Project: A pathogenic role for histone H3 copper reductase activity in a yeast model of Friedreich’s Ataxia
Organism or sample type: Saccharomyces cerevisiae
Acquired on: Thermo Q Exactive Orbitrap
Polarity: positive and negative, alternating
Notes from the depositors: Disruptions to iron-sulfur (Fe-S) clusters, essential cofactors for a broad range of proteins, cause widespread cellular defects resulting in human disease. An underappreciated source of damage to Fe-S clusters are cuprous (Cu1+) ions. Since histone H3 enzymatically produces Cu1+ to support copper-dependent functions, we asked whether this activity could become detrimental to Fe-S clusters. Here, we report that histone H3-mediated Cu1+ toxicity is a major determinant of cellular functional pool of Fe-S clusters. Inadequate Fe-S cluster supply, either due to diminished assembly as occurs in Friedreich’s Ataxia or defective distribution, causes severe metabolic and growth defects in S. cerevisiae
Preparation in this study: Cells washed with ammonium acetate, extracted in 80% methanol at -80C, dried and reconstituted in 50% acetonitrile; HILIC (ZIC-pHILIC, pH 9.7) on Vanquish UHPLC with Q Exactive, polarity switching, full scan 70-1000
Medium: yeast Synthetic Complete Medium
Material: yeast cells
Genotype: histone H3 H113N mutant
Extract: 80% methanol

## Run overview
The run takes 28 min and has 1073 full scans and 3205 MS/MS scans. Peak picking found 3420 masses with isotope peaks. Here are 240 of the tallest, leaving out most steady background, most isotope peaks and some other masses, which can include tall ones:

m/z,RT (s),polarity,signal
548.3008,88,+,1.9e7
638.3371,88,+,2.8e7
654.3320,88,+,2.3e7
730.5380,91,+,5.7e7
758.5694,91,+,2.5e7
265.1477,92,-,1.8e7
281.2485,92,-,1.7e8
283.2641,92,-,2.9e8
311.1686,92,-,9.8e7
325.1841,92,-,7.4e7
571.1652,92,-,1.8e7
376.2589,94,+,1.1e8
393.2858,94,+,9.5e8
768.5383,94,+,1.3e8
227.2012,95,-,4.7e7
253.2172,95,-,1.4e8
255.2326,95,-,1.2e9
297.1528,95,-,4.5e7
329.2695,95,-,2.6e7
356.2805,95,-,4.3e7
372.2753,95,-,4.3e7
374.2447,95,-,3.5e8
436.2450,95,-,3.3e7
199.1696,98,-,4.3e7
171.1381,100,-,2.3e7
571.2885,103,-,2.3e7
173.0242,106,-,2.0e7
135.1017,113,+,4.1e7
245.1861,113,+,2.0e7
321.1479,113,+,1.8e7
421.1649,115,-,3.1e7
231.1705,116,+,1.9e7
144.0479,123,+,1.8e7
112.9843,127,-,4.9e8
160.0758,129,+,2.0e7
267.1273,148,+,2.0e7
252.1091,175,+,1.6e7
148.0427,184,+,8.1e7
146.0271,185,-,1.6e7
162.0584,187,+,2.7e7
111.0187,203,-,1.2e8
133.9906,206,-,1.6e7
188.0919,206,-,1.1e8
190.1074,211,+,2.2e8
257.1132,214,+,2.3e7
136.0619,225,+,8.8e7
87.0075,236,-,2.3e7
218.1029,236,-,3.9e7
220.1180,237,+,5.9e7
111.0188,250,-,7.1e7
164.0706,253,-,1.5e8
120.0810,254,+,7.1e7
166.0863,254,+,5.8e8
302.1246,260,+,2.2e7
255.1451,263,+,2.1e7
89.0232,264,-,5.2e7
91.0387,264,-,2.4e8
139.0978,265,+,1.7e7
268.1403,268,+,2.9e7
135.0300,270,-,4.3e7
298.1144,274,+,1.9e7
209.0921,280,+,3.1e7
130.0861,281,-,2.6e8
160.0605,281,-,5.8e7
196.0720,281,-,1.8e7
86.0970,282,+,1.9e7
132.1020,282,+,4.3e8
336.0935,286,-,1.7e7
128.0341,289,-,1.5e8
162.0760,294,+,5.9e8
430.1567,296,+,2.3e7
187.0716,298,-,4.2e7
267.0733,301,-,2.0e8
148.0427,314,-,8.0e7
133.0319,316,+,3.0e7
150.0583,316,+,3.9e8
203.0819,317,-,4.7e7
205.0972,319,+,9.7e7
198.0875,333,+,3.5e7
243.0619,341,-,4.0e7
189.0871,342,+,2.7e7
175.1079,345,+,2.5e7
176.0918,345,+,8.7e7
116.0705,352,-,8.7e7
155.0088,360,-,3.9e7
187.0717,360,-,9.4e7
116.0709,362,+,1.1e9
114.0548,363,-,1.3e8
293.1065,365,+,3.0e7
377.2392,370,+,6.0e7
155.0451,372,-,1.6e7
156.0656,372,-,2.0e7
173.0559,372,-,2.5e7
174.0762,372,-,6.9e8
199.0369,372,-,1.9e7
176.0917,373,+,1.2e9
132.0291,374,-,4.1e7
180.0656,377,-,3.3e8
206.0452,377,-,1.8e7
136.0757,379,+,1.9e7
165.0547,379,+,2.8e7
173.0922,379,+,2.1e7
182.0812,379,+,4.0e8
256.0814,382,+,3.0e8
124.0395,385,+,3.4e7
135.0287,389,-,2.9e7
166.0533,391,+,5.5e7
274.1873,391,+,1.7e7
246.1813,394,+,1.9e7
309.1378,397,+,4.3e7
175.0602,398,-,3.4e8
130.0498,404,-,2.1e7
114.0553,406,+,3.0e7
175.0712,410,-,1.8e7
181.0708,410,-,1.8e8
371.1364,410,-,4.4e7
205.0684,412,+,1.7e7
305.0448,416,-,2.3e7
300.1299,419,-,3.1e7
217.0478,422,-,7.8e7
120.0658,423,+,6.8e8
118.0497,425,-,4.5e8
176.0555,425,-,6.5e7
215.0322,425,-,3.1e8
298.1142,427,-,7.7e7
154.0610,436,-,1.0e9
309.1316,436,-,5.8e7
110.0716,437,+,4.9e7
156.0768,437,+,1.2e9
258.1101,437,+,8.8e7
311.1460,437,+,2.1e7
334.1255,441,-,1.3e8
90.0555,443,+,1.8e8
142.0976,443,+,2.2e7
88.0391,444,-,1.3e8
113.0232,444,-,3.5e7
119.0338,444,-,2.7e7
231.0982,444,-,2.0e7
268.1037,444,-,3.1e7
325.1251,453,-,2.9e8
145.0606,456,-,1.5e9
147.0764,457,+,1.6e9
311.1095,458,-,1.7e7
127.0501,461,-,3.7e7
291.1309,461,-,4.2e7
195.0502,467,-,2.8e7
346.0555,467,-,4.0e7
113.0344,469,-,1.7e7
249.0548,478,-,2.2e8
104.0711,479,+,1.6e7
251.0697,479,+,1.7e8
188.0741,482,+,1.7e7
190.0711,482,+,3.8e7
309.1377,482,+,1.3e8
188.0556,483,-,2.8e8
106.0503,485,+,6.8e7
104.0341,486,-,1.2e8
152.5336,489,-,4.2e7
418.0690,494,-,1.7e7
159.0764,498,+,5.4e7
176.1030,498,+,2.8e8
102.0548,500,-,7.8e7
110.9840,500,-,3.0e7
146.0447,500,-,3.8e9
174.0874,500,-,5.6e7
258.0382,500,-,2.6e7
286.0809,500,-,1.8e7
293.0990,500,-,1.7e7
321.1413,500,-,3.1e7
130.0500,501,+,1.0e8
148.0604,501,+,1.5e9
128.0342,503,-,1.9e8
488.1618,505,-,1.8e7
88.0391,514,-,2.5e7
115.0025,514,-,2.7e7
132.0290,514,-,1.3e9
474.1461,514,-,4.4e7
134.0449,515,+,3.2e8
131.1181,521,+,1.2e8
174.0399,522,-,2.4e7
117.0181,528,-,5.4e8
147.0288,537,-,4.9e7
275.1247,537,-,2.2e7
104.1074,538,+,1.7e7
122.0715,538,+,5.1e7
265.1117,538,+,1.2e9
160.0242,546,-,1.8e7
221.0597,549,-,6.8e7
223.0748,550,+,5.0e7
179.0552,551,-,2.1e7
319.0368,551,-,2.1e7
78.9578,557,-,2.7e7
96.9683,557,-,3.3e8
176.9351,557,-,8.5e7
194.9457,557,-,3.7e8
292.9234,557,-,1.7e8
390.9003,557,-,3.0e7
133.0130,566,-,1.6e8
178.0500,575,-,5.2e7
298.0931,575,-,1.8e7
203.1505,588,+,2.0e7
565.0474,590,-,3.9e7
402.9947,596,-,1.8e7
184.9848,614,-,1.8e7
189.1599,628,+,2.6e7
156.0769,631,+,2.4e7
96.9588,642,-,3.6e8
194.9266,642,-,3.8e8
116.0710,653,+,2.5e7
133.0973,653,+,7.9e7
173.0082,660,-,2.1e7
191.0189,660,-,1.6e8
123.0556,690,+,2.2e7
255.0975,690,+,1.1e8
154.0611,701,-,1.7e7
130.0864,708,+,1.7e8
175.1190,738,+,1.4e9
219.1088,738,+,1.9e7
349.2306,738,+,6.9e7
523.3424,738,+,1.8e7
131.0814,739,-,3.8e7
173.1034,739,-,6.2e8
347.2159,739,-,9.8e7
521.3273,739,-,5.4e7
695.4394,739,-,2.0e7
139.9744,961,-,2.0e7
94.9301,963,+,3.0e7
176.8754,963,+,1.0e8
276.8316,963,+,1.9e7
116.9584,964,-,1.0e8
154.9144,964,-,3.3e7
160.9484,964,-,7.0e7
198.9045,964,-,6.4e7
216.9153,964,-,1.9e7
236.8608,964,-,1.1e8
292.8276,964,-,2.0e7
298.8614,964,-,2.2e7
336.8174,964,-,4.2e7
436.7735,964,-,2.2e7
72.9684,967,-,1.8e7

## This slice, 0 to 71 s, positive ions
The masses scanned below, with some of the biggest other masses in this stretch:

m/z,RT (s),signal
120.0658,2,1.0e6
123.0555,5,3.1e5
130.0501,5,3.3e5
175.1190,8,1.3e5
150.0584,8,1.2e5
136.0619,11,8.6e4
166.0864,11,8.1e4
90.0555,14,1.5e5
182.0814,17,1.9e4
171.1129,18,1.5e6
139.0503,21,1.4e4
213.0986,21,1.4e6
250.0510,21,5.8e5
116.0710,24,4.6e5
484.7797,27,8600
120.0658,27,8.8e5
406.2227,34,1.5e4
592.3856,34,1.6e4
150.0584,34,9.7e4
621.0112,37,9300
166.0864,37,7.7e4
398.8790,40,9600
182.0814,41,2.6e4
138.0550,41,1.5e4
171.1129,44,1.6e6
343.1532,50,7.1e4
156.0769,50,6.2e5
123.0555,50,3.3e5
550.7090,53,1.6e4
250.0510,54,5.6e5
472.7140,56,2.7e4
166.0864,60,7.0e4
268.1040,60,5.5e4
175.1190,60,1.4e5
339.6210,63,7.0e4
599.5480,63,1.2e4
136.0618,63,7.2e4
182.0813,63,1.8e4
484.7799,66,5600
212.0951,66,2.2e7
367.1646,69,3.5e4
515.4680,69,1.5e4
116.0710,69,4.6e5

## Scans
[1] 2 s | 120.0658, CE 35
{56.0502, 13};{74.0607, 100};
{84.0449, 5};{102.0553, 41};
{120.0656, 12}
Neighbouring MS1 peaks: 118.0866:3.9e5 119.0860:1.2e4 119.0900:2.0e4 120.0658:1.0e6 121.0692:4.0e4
Ion C4H10NO3+, likely [M+H]+ of C4H9NO3; structure open. Estimated probability 1.00. Likely class: Carboxylic acids and derivatives.
Peak assignments: 120.0656 precursor; 102.0553 C4H8NO2+ (H2O lost); 84.0449 C4H6NO+ (2 H2O lost); 74.0607 C3H8NO+ (CH2O2 lost); 56.0502 C3H6N+ (CH2O2 + H2O lost)

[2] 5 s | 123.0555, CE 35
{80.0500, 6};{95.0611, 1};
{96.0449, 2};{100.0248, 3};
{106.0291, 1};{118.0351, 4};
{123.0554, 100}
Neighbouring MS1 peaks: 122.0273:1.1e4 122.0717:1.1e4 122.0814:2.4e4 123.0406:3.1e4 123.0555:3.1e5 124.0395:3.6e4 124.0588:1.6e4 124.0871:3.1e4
Tentatively Nicotinamide, NC(=O)c1cccnc1 or a related isomer (C6H6N2O, [M+H]+). Estimated probability 0.62. Likely class: Pyridines and derivatives.
Peak assignments: 123.0554 precursor; 106.0291 C6H4NO+ (NH3 lost); 96.0449 C5H6NO+ (HCN lost); 95.0611 C5H7N2+ (CO lost); 80.0500 C5H6N+ (HNCO lost)
Ranked candidates for C6H6N2O [M+H]+: 0.45 Nicotinamide, NC(=O)c1cccnc1; 0.04 Isonicotinamide, NC(=O)c1ccncc1; 0.51 something else

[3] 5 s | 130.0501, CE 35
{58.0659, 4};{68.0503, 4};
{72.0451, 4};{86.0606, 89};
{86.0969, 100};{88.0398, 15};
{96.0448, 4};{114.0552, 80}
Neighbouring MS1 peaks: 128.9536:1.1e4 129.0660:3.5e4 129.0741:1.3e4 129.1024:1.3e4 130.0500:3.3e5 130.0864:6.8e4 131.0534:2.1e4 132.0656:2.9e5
Tentative composition C5H8NO3+.

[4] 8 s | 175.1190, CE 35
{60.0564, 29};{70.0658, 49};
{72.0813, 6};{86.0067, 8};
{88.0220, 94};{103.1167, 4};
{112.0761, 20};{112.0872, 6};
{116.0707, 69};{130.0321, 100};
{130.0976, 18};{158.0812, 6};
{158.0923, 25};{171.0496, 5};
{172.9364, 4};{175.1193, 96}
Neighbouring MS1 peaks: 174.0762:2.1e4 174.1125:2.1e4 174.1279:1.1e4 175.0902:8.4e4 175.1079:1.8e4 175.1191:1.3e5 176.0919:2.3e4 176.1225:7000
The ion is C6H15N4O2+.

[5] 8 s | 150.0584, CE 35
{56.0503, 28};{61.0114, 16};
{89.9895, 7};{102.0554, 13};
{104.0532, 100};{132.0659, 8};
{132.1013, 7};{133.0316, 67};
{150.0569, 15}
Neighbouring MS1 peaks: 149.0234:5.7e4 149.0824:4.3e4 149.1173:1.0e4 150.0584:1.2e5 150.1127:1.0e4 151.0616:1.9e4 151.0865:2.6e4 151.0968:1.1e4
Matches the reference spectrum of Methionine. Formula C5H11NO2S, ion [M+H]+, structure CSCCC(N)C(=O)O. Class: Organic acids and derivatives / Carboxylic acids and derivatives.
Peak assignments: 150.0569 precursor; 133.0316 C5H9O2S+ (NH3 lost); 104.0532 C4H10NS+ (CH2O2 lost); 102.0554 C4H8NO2+ (CH4S lost); 61.0114 C2H5S+ (C3H7NO2 lost); 56.0503 C3H6N+ (C2H6O2S lost)

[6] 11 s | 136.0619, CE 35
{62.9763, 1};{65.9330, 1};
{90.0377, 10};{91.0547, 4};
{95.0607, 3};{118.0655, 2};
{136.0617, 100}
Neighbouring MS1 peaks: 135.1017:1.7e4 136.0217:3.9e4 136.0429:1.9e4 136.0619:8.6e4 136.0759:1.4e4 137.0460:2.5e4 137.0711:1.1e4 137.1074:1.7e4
Tentative composition C5H6N5+. The spectrum may be mixed.

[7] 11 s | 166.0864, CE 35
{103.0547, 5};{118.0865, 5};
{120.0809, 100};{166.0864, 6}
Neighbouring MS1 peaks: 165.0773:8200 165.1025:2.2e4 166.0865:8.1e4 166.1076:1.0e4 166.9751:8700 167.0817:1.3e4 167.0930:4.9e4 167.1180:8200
[M+H]+ of C9H11NO2; probably Phenylalanine, NC(Cc1ccccc1)C(=O)O or a near isomer. Estimated probability 0.73. Likely class: Carboxylic acids and derivatives.
Peak assignments: 166.0864 precursor; 120.0809 C8H10N+ (CH2O2 lost); 103.0547 C8H7+ (CH5NO2 lost)
Ranked candidates for C9H11NO2 [M+H]+: 0.46 Phenylalanine, NC(Cc1ccccc1)C(=O)O; 0.54 something else

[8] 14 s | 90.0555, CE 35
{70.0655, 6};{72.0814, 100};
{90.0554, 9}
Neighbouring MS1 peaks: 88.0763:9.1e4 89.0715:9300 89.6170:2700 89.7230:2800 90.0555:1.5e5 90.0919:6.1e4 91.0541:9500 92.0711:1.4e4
Tentative composition C3H8NO2+. Much of the strong signal is not assigned to this ion.

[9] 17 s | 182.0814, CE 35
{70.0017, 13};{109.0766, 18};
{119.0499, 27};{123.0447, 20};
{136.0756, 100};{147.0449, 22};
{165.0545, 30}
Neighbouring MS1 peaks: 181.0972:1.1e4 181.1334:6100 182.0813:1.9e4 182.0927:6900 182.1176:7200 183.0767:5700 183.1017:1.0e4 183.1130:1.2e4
[M+H]+ of C9H11NO3; probably Tyrosine, NC(Cc1ccc(O)cc1)C(=O)O or a near isomer. Estimated probability 0.71. Likely class: Carboxylic acids and derivatives.
Peak assignments: 165.0545 C9H9O3+ (NH3 lost); 147.0449 C9H7O2+ (H2O + NH3 lost); 136.0756 C8H10NO+ (CH2O2 lost); 123.0447 C7H7O2+ (C2H5NO lost); 119.0499 C8H7O+ (CH5NO2 lost)
Ranked candidates for C9H11NO3 [M+H]+: 0.45 Tyrosine, NC(Cc1ccc(O)cc1)C(=O)O; 0.55 something else

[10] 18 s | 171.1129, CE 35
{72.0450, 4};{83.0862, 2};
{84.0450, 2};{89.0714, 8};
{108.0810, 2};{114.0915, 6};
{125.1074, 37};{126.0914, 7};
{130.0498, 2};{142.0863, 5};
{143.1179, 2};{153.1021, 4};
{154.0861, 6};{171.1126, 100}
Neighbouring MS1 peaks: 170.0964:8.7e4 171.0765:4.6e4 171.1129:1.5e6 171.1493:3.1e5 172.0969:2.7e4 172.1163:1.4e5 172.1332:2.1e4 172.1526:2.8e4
The ion is C8H15N2O2+. Estimated probability 0.99.
Peak assignments: 171.1126 precursor; 154.0861 C8H12NO2+ (NH3 lost); 153.1021 C8H13N2O+ (H2O lost); 143.1179 C7H15N2O+ (CO lost); 142.0863 C7H12NO2+ (CH3N lost); 126.0914 C7H12NO+ (CH3NO lost); 125.1074 C7H13N2+ (CH2O2 lost); 114.0915 C6H12NO+ (C2H3NO lost); 108.0810 C7H10N+ (CH5NO2 lost); 89.0714 C3H9N2O+ (C5H6O lost); 84.0450 C4H6NO+ (C4H9NO lost); 83.0862 C6H11+ (C2H4N2O2 lost); 72.0450 C3H6NO+ (C5H9NO lost)

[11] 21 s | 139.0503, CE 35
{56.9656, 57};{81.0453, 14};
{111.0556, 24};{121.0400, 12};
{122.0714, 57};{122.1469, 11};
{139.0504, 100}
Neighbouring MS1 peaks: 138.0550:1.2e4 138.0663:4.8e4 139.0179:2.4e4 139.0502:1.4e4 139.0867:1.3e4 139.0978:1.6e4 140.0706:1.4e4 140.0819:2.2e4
Ion C6H7N2O2+, likely [M+H]+ of C6H6N2O2; structure open. The spectrum may be mixed.

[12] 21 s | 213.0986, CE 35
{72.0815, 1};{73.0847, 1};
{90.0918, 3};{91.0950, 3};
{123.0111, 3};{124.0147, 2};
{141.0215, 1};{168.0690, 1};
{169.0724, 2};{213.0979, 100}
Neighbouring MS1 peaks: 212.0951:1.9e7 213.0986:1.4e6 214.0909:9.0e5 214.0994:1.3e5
The ion is C7H18NO4S+. Estimated probability 0.98. Likely class: Organic sulfonic acids and derivatives. The selected precursor is its M+1 isotope peak.

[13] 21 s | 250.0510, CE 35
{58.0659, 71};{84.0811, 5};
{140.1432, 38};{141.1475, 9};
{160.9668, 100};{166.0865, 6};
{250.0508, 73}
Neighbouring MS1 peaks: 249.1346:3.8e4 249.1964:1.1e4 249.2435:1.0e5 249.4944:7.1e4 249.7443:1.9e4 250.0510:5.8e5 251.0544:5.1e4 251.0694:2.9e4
The ion is C7H17KNO4S+. This ion alone may not settle the call. Estimated probability 0.94.
Peak assignments: 250.0508 precursor; 160.9668 C3H6KO3S+ (C4H11NO lost); 84.0811 C5H10N+; 58.0659 C3H8N+

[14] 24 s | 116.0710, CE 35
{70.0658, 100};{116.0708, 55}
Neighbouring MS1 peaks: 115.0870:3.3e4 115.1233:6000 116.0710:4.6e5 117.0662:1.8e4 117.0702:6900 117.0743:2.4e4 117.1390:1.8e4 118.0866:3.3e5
[M+H]+ of C5H9NO2; probably Proline, O=C(O)C1CCCN1 or a near isomer. Estimated probability 0.84. Likely class: Carboxylic acids and derivatives.
Peak assignments: 116.0708 precursor; 70.0658 C4H8N+ (CH2O2 lost)
Ranked candidates for C5H9NO2 [M+H]+: 0.49 Proline, O=C(O)C1CCCN1; 0.51 something else

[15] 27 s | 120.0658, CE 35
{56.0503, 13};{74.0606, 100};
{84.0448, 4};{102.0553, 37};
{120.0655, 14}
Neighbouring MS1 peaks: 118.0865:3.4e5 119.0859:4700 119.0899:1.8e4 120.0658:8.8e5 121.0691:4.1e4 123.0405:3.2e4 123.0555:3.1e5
Ion C4H10NO3+, likely [M+H]+ of C4H9NO3; structure open. Estimated probability 0.99. Likely class: Carboxylic acids and derivatives.
Peak assignments: 120.0655 precursor; 102.0553 C4H8NO2+ (H2O lost); 74.0606 C3H8NO+ (CH2O2 lost); 56.0503 C3H6N+ (CH2O2 + H2O lost)
Ranked candidates for C4H9NO3 [M+H]+: 0.32 threonine, CC(O)C(N)C(=O)O; 0.68 something else

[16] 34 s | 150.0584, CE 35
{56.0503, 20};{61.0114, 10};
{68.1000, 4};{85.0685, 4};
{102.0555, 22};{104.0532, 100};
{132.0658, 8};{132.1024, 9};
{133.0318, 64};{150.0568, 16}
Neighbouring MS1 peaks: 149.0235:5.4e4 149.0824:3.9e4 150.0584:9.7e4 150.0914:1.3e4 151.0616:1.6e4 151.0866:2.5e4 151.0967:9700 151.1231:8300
C5H11NO2S, seen as [M+H]+. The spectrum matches Methionine, CSCCC(N)C(=O)O (MSI level 2). Belongs to Organic acids and derivatives > Carboxylic acids and derivatives.
Peak assignments: 150.0568 precursor; 133.0318 C5H9O2S+ (NH3 lost); 104.0532 C4H10NS+ (CH2O2 lost); 102.0555 C4H8NO2+ (CH4S lost); 61.0114 C2H5S+ (C3H7NO2 lost); 56.0503 C3H6N+ (C2H6O2S lost)

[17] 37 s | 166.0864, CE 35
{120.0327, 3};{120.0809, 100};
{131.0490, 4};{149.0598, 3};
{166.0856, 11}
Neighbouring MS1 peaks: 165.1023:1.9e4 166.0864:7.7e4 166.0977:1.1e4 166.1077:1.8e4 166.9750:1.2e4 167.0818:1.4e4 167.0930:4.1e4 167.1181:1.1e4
Phenylalanine, NC(Cc1ccccc1)C(=O)O; C9H11NO2, [M+H]+. No standard was run. Estimated probability 0.93. Likely class: Carboxylic acids and derivatives.
Peak assignments: 166.0856 precursor; 120.0809 C8H10N+ phenylalanine immonium
Ranked candidates for C9H11NO2 [M+H]+: 0.93 Phenylalanine, NC(Cc1ccccc1)C(=O)O; 0.07 something else

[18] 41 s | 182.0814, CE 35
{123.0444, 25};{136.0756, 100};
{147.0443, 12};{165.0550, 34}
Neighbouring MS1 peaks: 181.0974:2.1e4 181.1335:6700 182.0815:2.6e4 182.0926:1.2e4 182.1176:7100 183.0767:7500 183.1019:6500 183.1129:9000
Tyrosine, NC(Cc1ccc(O)cc1)C(=O)O; C9H11NO3, [M+H]+. No standard was run. Estimated probability 0.94. Likely class: Carboxylic acids and derivatives.
Peak assignments: 165.0550 C9H9O3+ (NH3 lost); 147.0443 C9H7O2+ (H2O + NH3 lost); 136.0756 C8H10NO+ tyrosine immonium; 123.0444 C7H7O2+ (C2H5NO lost)
Ranked candidates for C9H11NO3 [M+H]+: 0.94 Tyrosine, NC(Cc1ccc(O)cc1)C(=O)O; 0.06 something else

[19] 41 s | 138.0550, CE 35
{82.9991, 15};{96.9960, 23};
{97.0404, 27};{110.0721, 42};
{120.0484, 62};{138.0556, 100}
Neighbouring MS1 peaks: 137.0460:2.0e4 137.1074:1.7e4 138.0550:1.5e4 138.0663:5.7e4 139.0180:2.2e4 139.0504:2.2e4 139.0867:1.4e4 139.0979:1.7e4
The ion is C7H8NO2+. The spectrum may be mixed.

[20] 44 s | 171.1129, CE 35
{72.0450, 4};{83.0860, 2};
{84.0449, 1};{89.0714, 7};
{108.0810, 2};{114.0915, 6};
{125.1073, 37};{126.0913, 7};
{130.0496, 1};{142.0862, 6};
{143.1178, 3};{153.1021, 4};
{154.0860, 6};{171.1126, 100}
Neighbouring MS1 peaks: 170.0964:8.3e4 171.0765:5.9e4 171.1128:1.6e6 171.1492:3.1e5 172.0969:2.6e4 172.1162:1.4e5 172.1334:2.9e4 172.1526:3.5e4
The ion is C8H15N2O2+. Estimated probability 0.99.
Peak assignments: 171.1126 precursor; 154.0860 C8H12NO2+ (NH3 lost); 153.1021 C8H13N2O+ (H2O lost); 143.1178 C7H15N2O+ (CO lost); 142.0862 C7H12NO2+ (CH3N lost); 126.0913 C7H12NO+ (CH3NO lost); 125.1073 C7H13N2+ (CH2O2 lost); 114.0915 C6H12NO+ (C2H3NO lost); 108.0810 C7H10N+ (CH5NO2 lost); 89.0714 C3H9N2O+ (C5H6O lost); 83.0860 C6H11+ (C2H4N2O2 lost); 72.0450 C3H6NO+ (C5H9NO lost)

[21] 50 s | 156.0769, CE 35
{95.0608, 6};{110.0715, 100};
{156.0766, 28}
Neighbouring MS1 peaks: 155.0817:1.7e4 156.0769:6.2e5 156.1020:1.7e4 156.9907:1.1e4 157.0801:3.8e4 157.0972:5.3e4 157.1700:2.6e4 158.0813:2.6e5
[M+H]+ of C6H9N3O2; probably histidine, NC(Cc1c[nH]cn1)C(=O)O or a near isomer. Estimated probability 0.78. Likely class: Carboxylic acids and derivatives.
Peak assignments: 156.0766 precursor; 110.0715 C5H8N3+ (CH2O2 lost); 95.0608 C5H7N2+ (CH3NO2 lost)
Ranked candidates for C6H9N3O2 [M+H]+: 0.45 histidine, NC(Cc1c[nH]cn1)C(=O)O; 0.55 something else

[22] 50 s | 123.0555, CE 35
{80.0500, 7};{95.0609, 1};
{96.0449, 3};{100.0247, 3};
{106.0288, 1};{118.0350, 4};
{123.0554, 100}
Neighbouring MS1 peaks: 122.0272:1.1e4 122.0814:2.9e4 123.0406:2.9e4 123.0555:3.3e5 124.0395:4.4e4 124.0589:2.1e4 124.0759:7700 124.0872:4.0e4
Tentatively Nicotinamide, NC(=O)c1cccnc1 or a related isomer (C6H6N2O, [M+H]+). Estimated probability 0.62. Likely class: Pyridines and derivatives.
Peak assignments: 123.0554 precursor; 106.0288 C6H4NO+ (NH3 lost); 96.0449 C5H6NO+ (HCN lost); 95.0609 C5H7N2+ (CO lost); 80.0500 C5H6N+ (HNCO lost)
Ranked candidates for C6H6N2O [M+H]+: 0.45 Nicotinamide, NC(=O)c1cccnc1; 0.04 Isonicotinamide, NC(=O)c1ccncc1; 0.51 something else

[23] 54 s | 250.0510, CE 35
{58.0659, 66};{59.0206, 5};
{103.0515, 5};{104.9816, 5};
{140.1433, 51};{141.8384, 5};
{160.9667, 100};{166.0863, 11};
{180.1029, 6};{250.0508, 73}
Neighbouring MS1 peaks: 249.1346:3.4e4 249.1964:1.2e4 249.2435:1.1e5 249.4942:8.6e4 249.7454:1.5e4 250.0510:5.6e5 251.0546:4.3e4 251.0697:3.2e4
The ion is C7H17KNO4S+. This ion alone may not settle the call. Estimated probability 0.96.
Peak assignments: 250.0508 precursor; 160.9667 C3H6KO3S+ (C4H11NO lost); 58.0659 C3H8N+

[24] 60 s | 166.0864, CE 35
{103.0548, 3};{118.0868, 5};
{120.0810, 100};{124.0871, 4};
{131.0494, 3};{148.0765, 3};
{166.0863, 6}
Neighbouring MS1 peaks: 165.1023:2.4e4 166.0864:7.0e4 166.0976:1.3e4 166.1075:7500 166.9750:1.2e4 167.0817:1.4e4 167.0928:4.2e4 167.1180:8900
[M+H]+ of C9H11NO2; probably Phenylalanine, NC(Cc1ccccc1)C(=O)O or a near isomer. Estimated probability 0.73. Likely class: Carboxylic acids and derivatives.
Peak assignments: 166.0863 precursor; 120.0810 C8H10N+ (CH2O2 lost)
Ranked candidates for C9H11NO2 [M+H]+: 0.46 Phenylalanine, NC(Cc1ccccc1)C(=O)O; 0.54 something else

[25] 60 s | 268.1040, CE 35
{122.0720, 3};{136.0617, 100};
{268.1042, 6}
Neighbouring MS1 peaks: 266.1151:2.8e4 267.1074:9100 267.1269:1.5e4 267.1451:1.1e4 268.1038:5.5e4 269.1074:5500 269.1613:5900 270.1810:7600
The ion is C10H14N5O4+. Estimated probability 1.00.
Peak assignments: 268.1042 precursor; 136.0617 C5H6N5+
Ranked candidates for C10H13N5O4 [M+H]+: 0.32 Adenosine, Nc1ncnc2c1ncn2C1OC(CO)C(O)C1O; 0.06 2-(hydroxymethyl)-5-(2-imino-1H-purin-9-yl)oxolane-3,4-diol, N=c1nc2c(c[nH]1)ncn2C1OC(CO)C(O)C1O; 0.06 2-(6-aminopurin-9-yl)-5-methoxyoxolane-3,4-diol, COC1OC(n2cnc3c(N)ncnc32)C(O)C1O; 0.56 something else

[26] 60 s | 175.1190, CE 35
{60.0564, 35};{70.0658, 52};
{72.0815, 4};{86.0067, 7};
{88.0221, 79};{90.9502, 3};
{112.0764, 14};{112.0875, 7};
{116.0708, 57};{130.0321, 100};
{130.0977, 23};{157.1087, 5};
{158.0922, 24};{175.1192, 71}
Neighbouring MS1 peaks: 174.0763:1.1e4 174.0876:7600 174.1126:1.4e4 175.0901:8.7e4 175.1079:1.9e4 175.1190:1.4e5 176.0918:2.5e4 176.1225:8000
The ion is C6H15N4O2+.

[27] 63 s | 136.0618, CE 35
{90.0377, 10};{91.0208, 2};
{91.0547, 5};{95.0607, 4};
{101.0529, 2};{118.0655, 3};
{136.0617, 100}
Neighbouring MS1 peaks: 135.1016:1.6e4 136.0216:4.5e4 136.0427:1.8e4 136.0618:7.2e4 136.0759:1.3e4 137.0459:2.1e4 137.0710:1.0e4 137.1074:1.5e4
Tentative composition C5H6N5+. The spectrum may be mixed.

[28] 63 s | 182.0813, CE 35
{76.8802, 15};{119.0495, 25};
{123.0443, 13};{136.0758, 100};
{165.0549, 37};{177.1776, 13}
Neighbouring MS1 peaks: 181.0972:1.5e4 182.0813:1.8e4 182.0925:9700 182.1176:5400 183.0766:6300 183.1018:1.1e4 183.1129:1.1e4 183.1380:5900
[M+H]+ of C9H11NO3; probably Tyrosine, NC(Cc1ccc(O)cc1)C(=O)O or a near isomer. Estimated probability 0.70. Likely class: Carboxylic acids and derivatives. The spectrum may be mixed.
Peak assignments: 165.0549 C9H9O3+ (NH3 lost); 136.0758 C8H10NO+ (CH2O2 lost); 123.0443 C7H7O2+ (C2H5NO lost); 119.0495 C8H7O+ (CH5NO2 lost)
Ranked candidates for C9H11NO3 [M+H]+: 0.44 Tyrosine, NC(Cc1ccc(O)cc1)C(=O)O; 0.56 something else

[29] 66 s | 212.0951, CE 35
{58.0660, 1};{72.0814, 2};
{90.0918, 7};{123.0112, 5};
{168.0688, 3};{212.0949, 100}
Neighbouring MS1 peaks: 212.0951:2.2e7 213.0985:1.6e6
The ion is C7H18NO4S+. Estimated probability 1.00. Likely class: Organic sulfonic acids and derivatives.
Peak assignments: 212.0949 precursor; 168.0688 C5H14NO3S+ (C2H4O lost); 123.0112 C3H7O3S+ (C4H11NO lost); 90.0918 C4H12NO+; 72.0814 C4H10N+; 58.0660 C3H8N+

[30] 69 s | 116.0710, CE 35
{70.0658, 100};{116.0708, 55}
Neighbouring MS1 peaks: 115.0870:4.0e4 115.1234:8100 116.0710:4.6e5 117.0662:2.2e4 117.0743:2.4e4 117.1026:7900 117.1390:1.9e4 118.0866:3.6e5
Ion C5H10NO2+, likely [M+H]+ of C5H9NO2; structure open. Estimated probability 0.88. Likely class: Carboxylic acids and derivatives.
Peak assignments: 116.0708 precursor; 70.0658 C4H8N+ (CH2O2 lost)
Ranked candidates for C5H9NO2 [M+H]+: 0.46 Proline, O=C(O)C1CCCN1; 0.54 something else

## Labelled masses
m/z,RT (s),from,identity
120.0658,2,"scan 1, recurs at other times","probably C4H9NO3 [M+H]+ (perhaps background, or a peak's tail)"
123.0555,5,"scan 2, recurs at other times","tentatively Nicotinamide or an isomer, C6H6N2O [M+H]+ (perhaps background, or a peak's tail)"
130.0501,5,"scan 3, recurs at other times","tentatively C5H8NO3+ (perhaps background, or a peak's tail)"
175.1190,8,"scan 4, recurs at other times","probably C6H15N4O2+ (perhaps background, or a peak's tail)"
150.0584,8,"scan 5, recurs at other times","putatively Methionine, C5H11NO2S [M+H]+ (perhaps background, or a peak's tail)"
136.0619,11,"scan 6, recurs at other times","tentatively C5H6N5+ (the spectrum may be mixed) (perhaps background, or a peak's tail)"
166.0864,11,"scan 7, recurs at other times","likely Phenylalanine or an isomer, C9H11NO2 [M+H]+ (perhaps background, or a peak's tail)"
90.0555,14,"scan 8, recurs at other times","tentatively C3H8NO2+ (the spectrum may be mixed) (perhaps background, or a peak's tail)"
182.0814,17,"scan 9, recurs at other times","likely Tyrosine or an isomer, C9H11NO3 [M+H]+ (perhaps background, or a peak's tail)"
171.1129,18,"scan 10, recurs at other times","C8H15N2O2+ (perhaps background, or a peak's tail)"
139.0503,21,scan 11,probably C6H6N2O2 [M+H]+ (the spectrum may be mixed)
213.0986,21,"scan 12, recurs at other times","perhaps an isotope peak of C7H18NO4S+ (perhaps background, or a peak's tail)"
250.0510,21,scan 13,probably C7H17KNO4S+
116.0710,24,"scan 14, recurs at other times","likely Proline or an isomer, C5H9NO2 [M+H]+ (perhaps background, or a peak's tail)"
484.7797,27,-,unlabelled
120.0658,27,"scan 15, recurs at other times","probably C4H9NO3 [M+H]+ (perhaps background, or a peak's tail)"
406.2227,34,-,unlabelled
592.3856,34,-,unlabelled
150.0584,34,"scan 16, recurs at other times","putatively Methionine, C5H11NO2S [M+H]+ (perhaps background, or a peak's tail)"
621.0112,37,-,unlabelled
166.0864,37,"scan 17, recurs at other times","Phenylalanine, C9H11NO2 [M+H]+ (perhaps background, or a peak's tail)"
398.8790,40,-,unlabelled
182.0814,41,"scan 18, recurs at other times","Tyrosine, C9H11NO3 [M+H]+ (perhaps background, or a peak's tail)"
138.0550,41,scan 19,probably C7H8NO2+ (the spectrum may be mixed)
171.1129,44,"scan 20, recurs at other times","C8H15N2O2+ (perhaps background, or a peak's tail)"
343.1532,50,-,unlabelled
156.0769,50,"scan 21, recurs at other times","likely histidine or an isomer, C6H9N3O2 [M+H]+ (perhaps background, or a peak's tail)"
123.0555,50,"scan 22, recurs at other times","tentatively Nicotinamide or an isomer, C6H6N2O [M+H]+ (perhaps background, or a peak's tail)"
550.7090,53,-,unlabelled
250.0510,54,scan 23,probably C7H17KNO4S+
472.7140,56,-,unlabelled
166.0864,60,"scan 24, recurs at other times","likely Phenylalanine or an isomer, C9H11NO2 [M+H]+ (perhaps background, or a peak's tail)"
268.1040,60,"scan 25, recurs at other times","C10H14N5O4+ (perhaps background, or a peak's tail)"
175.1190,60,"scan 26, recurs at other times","probably C6H15N4O2+ (perhaps background, or a peak's tail)"
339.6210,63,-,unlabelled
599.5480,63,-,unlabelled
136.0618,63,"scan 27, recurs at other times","tentatively C5H6N5+ (the spectrum may be mixed) (perhaps background, or a peak's tail)"
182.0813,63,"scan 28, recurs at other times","likely Tyrosine or an isomer, C9H11NO3 [M+H]+ (the spectrum may be mixed) (perhaps background, or a peak's tail)"
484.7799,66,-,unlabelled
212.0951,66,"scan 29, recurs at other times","C7H18NO4S+ (perhaps background, or a peak's tail)"
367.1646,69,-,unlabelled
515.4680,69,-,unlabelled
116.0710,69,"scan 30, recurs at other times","probably C5H9NO2 [M+H]+ (perhaps background, or a peak's tail)"